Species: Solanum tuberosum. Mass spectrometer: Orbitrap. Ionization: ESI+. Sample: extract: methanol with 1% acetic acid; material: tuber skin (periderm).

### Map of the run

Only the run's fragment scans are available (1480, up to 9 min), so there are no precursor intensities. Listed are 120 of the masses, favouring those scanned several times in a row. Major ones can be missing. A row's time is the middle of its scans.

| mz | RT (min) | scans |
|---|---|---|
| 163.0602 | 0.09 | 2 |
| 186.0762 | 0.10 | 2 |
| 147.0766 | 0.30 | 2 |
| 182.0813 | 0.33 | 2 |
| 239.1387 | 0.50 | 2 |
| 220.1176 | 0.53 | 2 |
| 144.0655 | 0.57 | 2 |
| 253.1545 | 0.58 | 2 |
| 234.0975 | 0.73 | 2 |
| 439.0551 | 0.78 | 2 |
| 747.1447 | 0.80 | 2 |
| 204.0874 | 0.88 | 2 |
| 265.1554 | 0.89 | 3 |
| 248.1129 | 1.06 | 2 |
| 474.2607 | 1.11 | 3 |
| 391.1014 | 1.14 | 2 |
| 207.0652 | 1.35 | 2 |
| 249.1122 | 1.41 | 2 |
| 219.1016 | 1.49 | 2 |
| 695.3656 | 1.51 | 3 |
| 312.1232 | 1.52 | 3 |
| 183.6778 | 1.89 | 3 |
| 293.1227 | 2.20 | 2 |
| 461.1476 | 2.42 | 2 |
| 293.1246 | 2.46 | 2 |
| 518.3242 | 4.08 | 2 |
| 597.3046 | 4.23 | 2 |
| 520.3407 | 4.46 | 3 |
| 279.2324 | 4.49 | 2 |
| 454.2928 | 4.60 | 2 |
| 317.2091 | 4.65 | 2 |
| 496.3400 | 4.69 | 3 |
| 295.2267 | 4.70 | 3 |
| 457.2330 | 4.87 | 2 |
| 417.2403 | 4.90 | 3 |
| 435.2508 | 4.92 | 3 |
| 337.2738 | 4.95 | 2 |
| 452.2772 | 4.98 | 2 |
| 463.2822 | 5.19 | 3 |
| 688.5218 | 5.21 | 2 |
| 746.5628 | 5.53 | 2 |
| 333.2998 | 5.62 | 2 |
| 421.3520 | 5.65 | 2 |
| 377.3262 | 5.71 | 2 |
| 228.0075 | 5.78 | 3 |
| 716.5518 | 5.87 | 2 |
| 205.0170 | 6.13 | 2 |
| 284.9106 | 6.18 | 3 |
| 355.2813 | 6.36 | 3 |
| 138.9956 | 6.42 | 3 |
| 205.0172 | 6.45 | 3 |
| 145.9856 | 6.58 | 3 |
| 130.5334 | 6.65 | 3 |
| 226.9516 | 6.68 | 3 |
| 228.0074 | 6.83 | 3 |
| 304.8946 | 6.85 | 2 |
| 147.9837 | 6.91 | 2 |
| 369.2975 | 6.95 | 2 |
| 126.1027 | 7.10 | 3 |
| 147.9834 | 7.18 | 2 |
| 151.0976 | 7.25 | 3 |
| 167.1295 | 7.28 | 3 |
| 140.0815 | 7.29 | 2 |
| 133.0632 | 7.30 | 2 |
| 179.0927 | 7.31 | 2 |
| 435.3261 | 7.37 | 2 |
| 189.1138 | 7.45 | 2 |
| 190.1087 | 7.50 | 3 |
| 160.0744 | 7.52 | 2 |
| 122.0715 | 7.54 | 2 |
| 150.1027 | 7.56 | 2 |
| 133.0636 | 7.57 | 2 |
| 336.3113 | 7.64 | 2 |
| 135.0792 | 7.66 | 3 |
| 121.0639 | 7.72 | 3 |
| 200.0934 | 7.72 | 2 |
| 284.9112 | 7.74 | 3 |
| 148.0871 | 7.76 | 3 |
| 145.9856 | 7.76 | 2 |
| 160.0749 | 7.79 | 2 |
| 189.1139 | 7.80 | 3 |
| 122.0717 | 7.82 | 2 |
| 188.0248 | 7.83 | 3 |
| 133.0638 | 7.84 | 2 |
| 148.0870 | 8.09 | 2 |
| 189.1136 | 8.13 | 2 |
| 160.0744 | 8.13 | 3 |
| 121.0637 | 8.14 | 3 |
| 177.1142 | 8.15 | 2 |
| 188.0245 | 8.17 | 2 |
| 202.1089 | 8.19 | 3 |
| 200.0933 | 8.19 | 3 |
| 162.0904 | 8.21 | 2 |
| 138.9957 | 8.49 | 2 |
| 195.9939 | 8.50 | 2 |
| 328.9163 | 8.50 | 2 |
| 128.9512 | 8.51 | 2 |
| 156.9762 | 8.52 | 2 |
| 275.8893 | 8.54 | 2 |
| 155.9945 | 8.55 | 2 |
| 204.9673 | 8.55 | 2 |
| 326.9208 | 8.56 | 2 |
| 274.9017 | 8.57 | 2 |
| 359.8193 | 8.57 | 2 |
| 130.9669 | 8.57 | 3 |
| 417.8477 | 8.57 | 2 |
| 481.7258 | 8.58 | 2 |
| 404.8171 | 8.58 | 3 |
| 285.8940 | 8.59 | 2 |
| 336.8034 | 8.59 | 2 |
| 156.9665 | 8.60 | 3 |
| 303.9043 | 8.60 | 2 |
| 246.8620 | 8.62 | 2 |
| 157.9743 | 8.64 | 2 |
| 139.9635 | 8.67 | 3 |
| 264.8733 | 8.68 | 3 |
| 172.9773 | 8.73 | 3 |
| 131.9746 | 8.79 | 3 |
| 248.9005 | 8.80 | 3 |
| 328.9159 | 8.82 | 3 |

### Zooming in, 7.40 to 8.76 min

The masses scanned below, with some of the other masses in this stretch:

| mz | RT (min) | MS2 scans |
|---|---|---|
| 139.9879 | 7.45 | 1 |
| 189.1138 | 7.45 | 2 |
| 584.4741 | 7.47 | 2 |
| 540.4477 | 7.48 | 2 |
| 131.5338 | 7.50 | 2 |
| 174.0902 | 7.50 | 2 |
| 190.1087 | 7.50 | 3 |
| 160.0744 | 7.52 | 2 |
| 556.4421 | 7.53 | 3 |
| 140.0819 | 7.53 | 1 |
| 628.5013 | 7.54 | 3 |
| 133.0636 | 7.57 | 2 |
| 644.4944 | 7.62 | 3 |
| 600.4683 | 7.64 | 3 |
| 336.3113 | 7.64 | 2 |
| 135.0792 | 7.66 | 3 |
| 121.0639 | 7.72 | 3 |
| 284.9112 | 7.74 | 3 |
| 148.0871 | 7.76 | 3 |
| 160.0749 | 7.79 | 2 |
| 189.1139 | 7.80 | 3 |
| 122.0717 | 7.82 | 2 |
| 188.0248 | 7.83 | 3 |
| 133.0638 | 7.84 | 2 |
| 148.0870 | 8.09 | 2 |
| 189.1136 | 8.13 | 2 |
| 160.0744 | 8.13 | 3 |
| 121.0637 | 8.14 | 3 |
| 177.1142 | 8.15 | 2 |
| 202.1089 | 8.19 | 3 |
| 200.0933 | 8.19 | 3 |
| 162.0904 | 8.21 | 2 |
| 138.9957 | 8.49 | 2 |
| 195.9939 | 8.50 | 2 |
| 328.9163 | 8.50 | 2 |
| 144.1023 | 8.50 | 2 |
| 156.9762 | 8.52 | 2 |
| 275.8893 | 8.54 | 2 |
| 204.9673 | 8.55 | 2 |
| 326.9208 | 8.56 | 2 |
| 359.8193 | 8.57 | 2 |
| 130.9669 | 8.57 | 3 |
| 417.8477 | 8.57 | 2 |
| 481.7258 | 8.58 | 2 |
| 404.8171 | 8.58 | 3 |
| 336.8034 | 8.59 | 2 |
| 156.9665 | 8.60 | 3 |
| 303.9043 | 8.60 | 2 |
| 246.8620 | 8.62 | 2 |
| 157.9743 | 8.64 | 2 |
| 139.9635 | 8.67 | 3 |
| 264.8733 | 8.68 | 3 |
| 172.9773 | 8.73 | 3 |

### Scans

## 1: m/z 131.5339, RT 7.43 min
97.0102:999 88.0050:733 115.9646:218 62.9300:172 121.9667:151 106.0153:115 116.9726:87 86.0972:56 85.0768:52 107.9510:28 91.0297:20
Formula: undetermined. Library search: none.

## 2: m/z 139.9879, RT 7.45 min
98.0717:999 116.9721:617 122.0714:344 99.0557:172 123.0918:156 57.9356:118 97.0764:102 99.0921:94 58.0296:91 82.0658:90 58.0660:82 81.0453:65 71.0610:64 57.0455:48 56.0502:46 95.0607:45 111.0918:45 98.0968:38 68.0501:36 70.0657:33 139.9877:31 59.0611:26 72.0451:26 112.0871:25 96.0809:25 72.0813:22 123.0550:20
Formula: undetermined. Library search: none.

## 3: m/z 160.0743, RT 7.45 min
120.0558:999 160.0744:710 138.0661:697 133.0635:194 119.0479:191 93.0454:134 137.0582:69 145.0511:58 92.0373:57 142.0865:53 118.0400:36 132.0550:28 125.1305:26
Losses from the precursor: HCN to 133.0635. Formula: undetermined. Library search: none.

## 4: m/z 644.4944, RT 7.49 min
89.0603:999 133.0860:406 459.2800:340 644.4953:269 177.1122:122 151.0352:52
C32H70NO11+; most likely C32H66O11 as [M+NH4]+. No structure assigned.
Fragment ions: 89.0603: C4H9O2+ | 133.0860: C6H13O3+ | 177.1122: C8H17O4+ | 459.2800: C20H43O11+ | 644.4953: precursor
Chance of each structure for C32H66O11 [M+NH4]+: 37% CCCCCCCCCCCCOCCOCCOCCOCCOCCOCCOCCOCCOCCOCCO | 6% CC(C)CC(C)CC(CC(C)C)OCCOCCOCCOCCOCCOCCOCCOCCOCCOCCO | 4% CCCCCCCCCCC(C)OCCOCCOCCOCCOCCOCCOCCOCCOCCOCCO (in silico) | 53% other

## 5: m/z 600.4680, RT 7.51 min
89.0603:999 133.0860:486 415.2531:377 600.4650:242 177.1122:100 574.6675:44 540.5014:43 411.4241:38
Likely Polidocanol, CCCCCCCCCCCCOCCOCCOCCOCCOCCOCCOCCOCCOCCO or a close isomer (C30H62O10, [M+NH4]+). Likely class: Organooxygen compounds.
Fragment ions: 89.0603: C4H9O2+ | 133.0860: C6H13O3+ | 177.1122: C8H17O4+ | 415.2531: C18H39O10+ | 600.4650: precursor

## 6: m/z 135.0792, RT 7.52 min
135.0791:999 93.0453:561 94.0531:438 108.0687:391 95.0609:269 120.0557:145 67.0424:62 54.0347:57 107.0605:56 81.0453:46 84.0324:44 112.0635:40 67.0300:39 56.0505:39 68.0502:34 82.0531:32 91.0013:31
Losses from the precursor: HCN to 108.0687. By mass alone: 120.0557 C6H6N3+, 107.0605 C6H7N2+, 95.0609 C5H7N2+, 81.0453 C4H5N2+, 68.0502 C4H6N+, 67.0300 C3H3N2+, 56.0505 C3H6N+. Formula: undetermined. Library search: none.

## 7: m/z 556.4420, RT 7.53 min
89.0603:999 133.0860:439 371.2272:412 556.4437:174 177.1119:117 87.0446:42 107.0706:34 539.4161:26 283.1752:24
Likely Octaethylene glycol monododecyl ether, CCCCCCCCCCCCOCCOCCOCCOCCOCCOCCOCCOCCO or a close isomer (C28H58O9, [M+NH4]+).
Fragment ions: 87.0446: C4H7O2+ | 89.0603: C4H9O2+ | 133.0860: C6H13O3+ | 177.1119: C8H17O4+ | 371.2272: C16H35O9+ | 556.4437: precursor

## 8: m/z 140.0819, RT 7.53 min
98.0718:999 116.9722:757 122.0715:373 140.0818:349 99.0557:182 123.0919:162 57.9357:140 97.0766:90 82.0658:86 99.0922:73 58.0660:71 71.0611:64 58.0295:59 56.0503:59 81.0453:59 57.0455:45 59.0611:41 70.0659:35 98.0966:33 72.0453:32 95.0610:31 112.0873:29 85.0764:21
C6H10N3O+; most likely C6H9N3O as [M+H]+. No structure assigned.
Fragment ions: 56.0503: C3H6N+ (C3H4N2O lost) | 57.0455: C2H5N2+ (C4H5NO lost) | 58.0295: C2H4NO+ (C4H6N2 lost) | 58.0660: C3H8N+ (C3H2N2O lost) | 59.0611: C2H7N2+ (C4H3NO lost) | 71.0611: C3H7N2+ (C3H3NO lost) | 81.0453: C4H5N2+ (C2H5NO lost) | 82.0658: C5H8N+ (CH2N2O lost) | 97.0766: C5H9N2+ (HNCO lost) | 98.0718: C4H8N3+ (C2H2O lost) | 99.0557: C4H7N2O+ (C2H3N lost) | 122.0715: C6H8N3+ (H2O lost) | 140.0818: precursor

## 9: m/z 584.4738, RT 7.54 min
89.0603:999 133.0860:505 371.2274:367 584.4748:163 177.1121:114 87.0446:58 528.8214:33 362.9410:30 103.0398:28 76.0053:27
Tentatively CCCCCCCCCCCCCCOCCOCCOCCOCCOCCOCCOCCOCCO or a related isomer (C30H62O9, [M+NH4]+). Likely class: Organooxygen compounds.
Fragment ions: 87.0446: C4H7O2+ | 89.0603: C4H9O2+ | 133.0860: C6H13O3+ | 177.1121: C8H17O4+ | 371.2274: C16H35O9+ | 584.4748: precursor

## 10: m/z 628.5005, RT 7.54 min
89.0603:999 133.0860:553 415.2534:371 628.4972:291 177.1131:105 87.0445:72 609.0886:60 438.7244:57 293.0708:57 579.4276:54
Tentatively CCCCCCCCCCCCCCOCCOCCOCCOCCOCCOCCOCCOCCOCCO or a related isomer (C32H66O10, [M+NH4]+).
Fragment ions: 87.0445: C4H7O2+ | 89.0603: C4H9O2+ | 133.0860: C6H13O3+ | 177.1131: C8H17O4+ | 415.2534: C18H39O10+ | 628.4972: precursor

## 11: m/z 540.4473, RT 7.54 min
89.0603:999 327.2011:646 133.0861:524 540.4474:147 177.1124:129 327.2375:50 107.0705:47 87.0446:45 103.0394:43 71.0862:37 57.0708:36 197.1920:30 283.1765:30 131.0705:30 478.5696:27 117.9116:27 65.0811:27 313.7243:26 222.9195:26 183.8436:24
Tentatively CCCCCCCCCCCCCCOCCOCCOCCOCCOCCOCCOCCO or a related isomer (C28H58O8, [M+NH4]+). Likely class: Organooxygen compounds.
Fragment ions: 87.0446: C4H7O2+ | 103.0394: C4H7O3+ | 107.0705: C4H11O3+ | 327.2011: C14H31O8+ | 540.4474: precursor

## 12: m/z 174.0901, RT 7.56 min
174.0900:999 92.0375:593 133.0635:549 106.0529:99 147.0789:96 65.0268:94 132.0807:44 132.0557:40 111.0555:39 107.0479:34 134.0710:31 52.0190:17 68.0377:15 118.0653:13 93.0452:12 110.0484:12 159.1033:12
Losses from the precursor: HCN to 147.0789. By mass alone: 134.0710 C7H8N3+, 132.0807 C9H10N+, 132.0557 C7H6N3+. Formula: undetermined. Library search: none.

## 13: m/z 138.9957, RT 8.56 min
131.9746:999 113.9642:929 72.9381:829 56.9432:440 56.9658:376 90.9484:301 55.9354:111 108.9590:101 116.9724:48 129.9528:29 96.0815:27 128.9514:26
Reads as inorganic or metal-containing ion.

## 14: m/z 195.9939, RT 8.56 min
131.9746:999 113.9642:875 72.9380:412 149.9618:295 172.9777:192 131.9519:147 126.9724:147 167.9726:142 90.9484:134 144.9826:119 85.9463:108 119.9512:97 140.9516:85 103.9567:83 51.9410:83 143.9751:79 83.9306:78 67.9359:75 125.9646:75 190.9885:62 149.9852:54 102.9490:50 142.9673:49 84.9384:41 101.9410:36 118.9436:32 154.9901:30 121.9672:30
Reads as inorganic or metal-containing ion.

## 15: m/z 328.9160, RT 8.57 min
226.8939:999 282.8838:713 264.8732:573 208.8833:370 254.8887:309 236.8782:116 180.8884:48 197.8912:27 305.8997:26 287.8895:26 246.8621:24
Reads as inorganic or metal-containing ion.

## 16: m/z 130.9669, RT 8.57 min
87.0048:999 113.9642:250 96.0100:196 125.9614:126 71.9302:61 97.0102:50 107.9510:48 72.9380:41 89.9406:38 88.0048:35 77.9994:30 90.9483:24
Probably not a sample metabolite as such: iron adduct ion, FeC2H5NO2+. A better scan would help confirm this.

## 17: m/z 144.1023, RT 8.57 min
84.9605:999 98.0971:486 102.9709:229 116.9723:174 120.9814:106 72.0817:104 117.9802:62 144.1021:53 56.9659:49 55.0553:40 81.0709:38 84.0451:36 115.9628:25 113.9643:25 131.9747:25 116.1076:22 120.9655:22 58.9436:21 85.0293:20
Ion formula C7H14NO2+; adduct and structure open. Much of the strong signal is not assigned to this ion.

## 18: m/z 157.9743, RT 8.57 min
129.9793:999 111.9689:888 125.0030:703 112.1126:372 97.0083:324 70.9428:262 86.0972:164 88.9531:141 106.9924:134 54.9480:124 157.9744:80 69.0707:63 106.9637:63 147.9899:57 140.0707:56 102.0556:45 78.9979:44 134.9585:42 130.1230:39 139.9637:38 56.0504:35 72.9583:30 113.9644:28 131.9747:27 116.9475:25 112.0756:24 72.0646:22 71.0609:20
Losses from the precursor: CO to 129.9793, CH2O2 to 111.9689. Formula: undetermined. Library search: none.

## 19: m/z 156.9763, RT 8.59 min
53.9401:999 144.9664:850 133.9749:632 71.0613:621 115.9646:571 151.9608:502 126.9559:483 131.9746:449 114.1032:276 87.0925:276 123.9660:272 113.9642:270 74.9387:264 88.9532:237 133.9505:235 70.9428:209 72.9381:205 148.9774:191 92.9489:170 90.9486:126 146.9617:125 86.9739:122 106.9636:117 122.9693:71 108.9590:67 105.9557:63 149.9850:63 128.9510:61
Reads as inorganic or metal-containing ion.

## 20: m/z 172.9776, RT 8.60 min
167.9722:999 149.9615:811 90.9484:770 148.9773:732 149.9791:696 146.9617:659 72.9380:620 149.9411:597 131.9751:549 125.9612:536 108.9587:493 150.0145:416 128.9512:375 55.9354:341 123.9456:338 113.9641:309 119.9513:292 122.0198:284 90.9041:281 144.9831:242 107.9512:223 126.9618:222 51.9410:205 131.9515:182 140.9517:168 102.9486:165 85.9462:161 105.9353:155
Reads as inorganic or metal-containing ion.

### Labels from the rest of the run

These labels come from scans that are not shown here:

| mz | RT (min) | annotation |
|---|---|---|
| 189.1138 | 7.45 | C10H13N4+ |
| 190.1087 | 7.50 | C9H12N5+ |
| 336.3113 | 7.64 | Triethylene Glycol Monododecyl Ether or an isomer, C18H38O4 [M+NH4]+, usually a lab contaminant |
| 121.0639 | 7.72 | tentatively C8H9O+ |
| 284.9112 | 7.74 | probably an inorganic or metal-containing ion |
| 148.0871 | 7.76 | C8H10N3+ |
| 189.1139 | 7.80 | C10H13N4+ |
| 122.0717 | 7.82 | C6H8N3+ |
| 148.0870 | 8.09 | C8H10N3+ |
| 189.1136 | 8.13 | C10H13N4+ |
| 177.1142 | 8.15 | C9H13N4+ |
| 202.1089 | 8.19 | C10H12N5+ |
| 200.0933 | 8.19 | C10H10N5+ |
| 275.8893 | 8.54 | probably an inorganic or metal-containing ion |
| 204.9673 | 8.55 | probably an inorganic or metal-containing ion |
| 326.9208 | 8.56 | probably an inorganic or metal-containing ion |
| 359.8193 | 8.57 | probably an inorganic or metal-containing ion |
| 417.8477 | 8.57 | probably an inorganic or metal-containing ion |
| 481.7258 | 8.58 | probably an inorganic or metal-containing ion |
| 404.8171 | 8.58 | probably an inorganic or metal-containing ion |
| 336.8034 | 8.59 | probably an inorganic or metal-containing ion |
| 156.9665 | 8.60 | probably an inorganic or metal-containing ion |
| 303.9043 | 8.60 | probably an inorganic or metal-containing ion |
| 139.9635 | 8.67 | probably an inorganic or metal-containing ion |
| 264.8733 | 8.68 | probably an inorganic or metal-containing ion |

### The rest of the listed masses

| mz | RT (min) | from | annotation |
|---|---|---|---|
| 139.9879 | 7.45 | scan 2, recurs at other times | unassigned (perhaps background, or a peak's tail) |
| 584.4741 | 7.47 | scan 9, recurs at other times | tentatively CCCCCCCCCCCCCCOCCOCCOCCOCCOCCOCCOCCOCCO or an isomer, C30H62O9 [M+NH4]+, usually a lab contaminant (perhaps background, or a peak's tail) |
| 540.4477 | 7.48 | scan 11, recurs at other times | tentatively CCCCCCCCCCCCCCOCCOCCOCCOCCOCCOCCOCCO or an isomer, C28H58O8 [M+NH4]+, usually a lab contaminant (perhaps background, or a peak's tail) |
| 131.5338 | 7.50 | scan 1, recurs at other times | unassigned (perhaps background, or a peak's tail) |
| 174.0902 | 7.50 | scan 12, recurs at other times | unassigned (perhaps background, or a peak's tail) |
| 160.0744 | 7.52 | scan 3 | unassigned |
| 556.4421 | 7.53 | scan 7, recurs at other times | likely Octaethylene glycol monododecyl ether or an isomer, C28H58O9 [M+NH4]+, usually a lab contaminant (perhaps background, or a peak's tail) |
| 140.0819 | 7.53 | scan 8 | probably C6H9N3O [M+H]+ |
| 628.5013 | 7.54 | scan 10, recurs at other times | tentatively CCCCCCCCCCCCCCOCCOCCOCCOCCOCCOCCOCCOCCOCCO or an isomer, C32H66O10 [M+NH4]+, usually a lab contaminant (perhaps background, or a peak's tail) |
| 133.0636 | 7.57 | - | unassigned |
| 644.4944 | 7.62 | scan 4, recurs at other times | probably C32H66O11 [M+NH4]+ (perhaps background, or a peak's tail) |
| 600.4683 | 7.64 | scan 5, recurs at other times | likely Polidocanol or an isomer, C30H62O10 [M+NH4]+, usually a lab contaminant (perhaps background, or a peak's tail) |
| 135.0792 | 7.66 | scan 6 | unassigned |
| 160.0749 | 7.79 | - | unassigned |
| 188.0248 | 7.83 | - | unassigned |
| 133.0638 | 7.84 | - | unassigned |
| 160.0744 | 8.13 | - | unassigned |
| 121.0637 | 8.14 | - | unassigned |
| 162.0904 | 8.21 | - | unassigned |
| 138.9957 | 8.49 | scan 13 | probably an inorganic or metal-containing ion |
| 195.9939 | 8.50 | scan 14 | probably an inorganic or metal-containing ion |
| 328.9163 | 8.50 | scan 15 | probably an inorganic or metal-containing ion |
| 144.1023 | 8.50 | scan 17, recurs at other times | probably C7H14NO2+ (the spectrum may be mixed) (perhaps background, or a peak's tail) |
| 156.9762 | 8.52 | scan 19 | probably an inorganic or metal-containing ion |
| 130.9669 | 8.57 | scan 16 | probably an iron adduct ion |
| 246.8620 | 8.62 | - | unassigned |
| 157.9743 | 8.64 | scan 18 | unassigned |
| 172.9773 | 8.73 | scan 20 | probably an inorganic or metal-containing ion |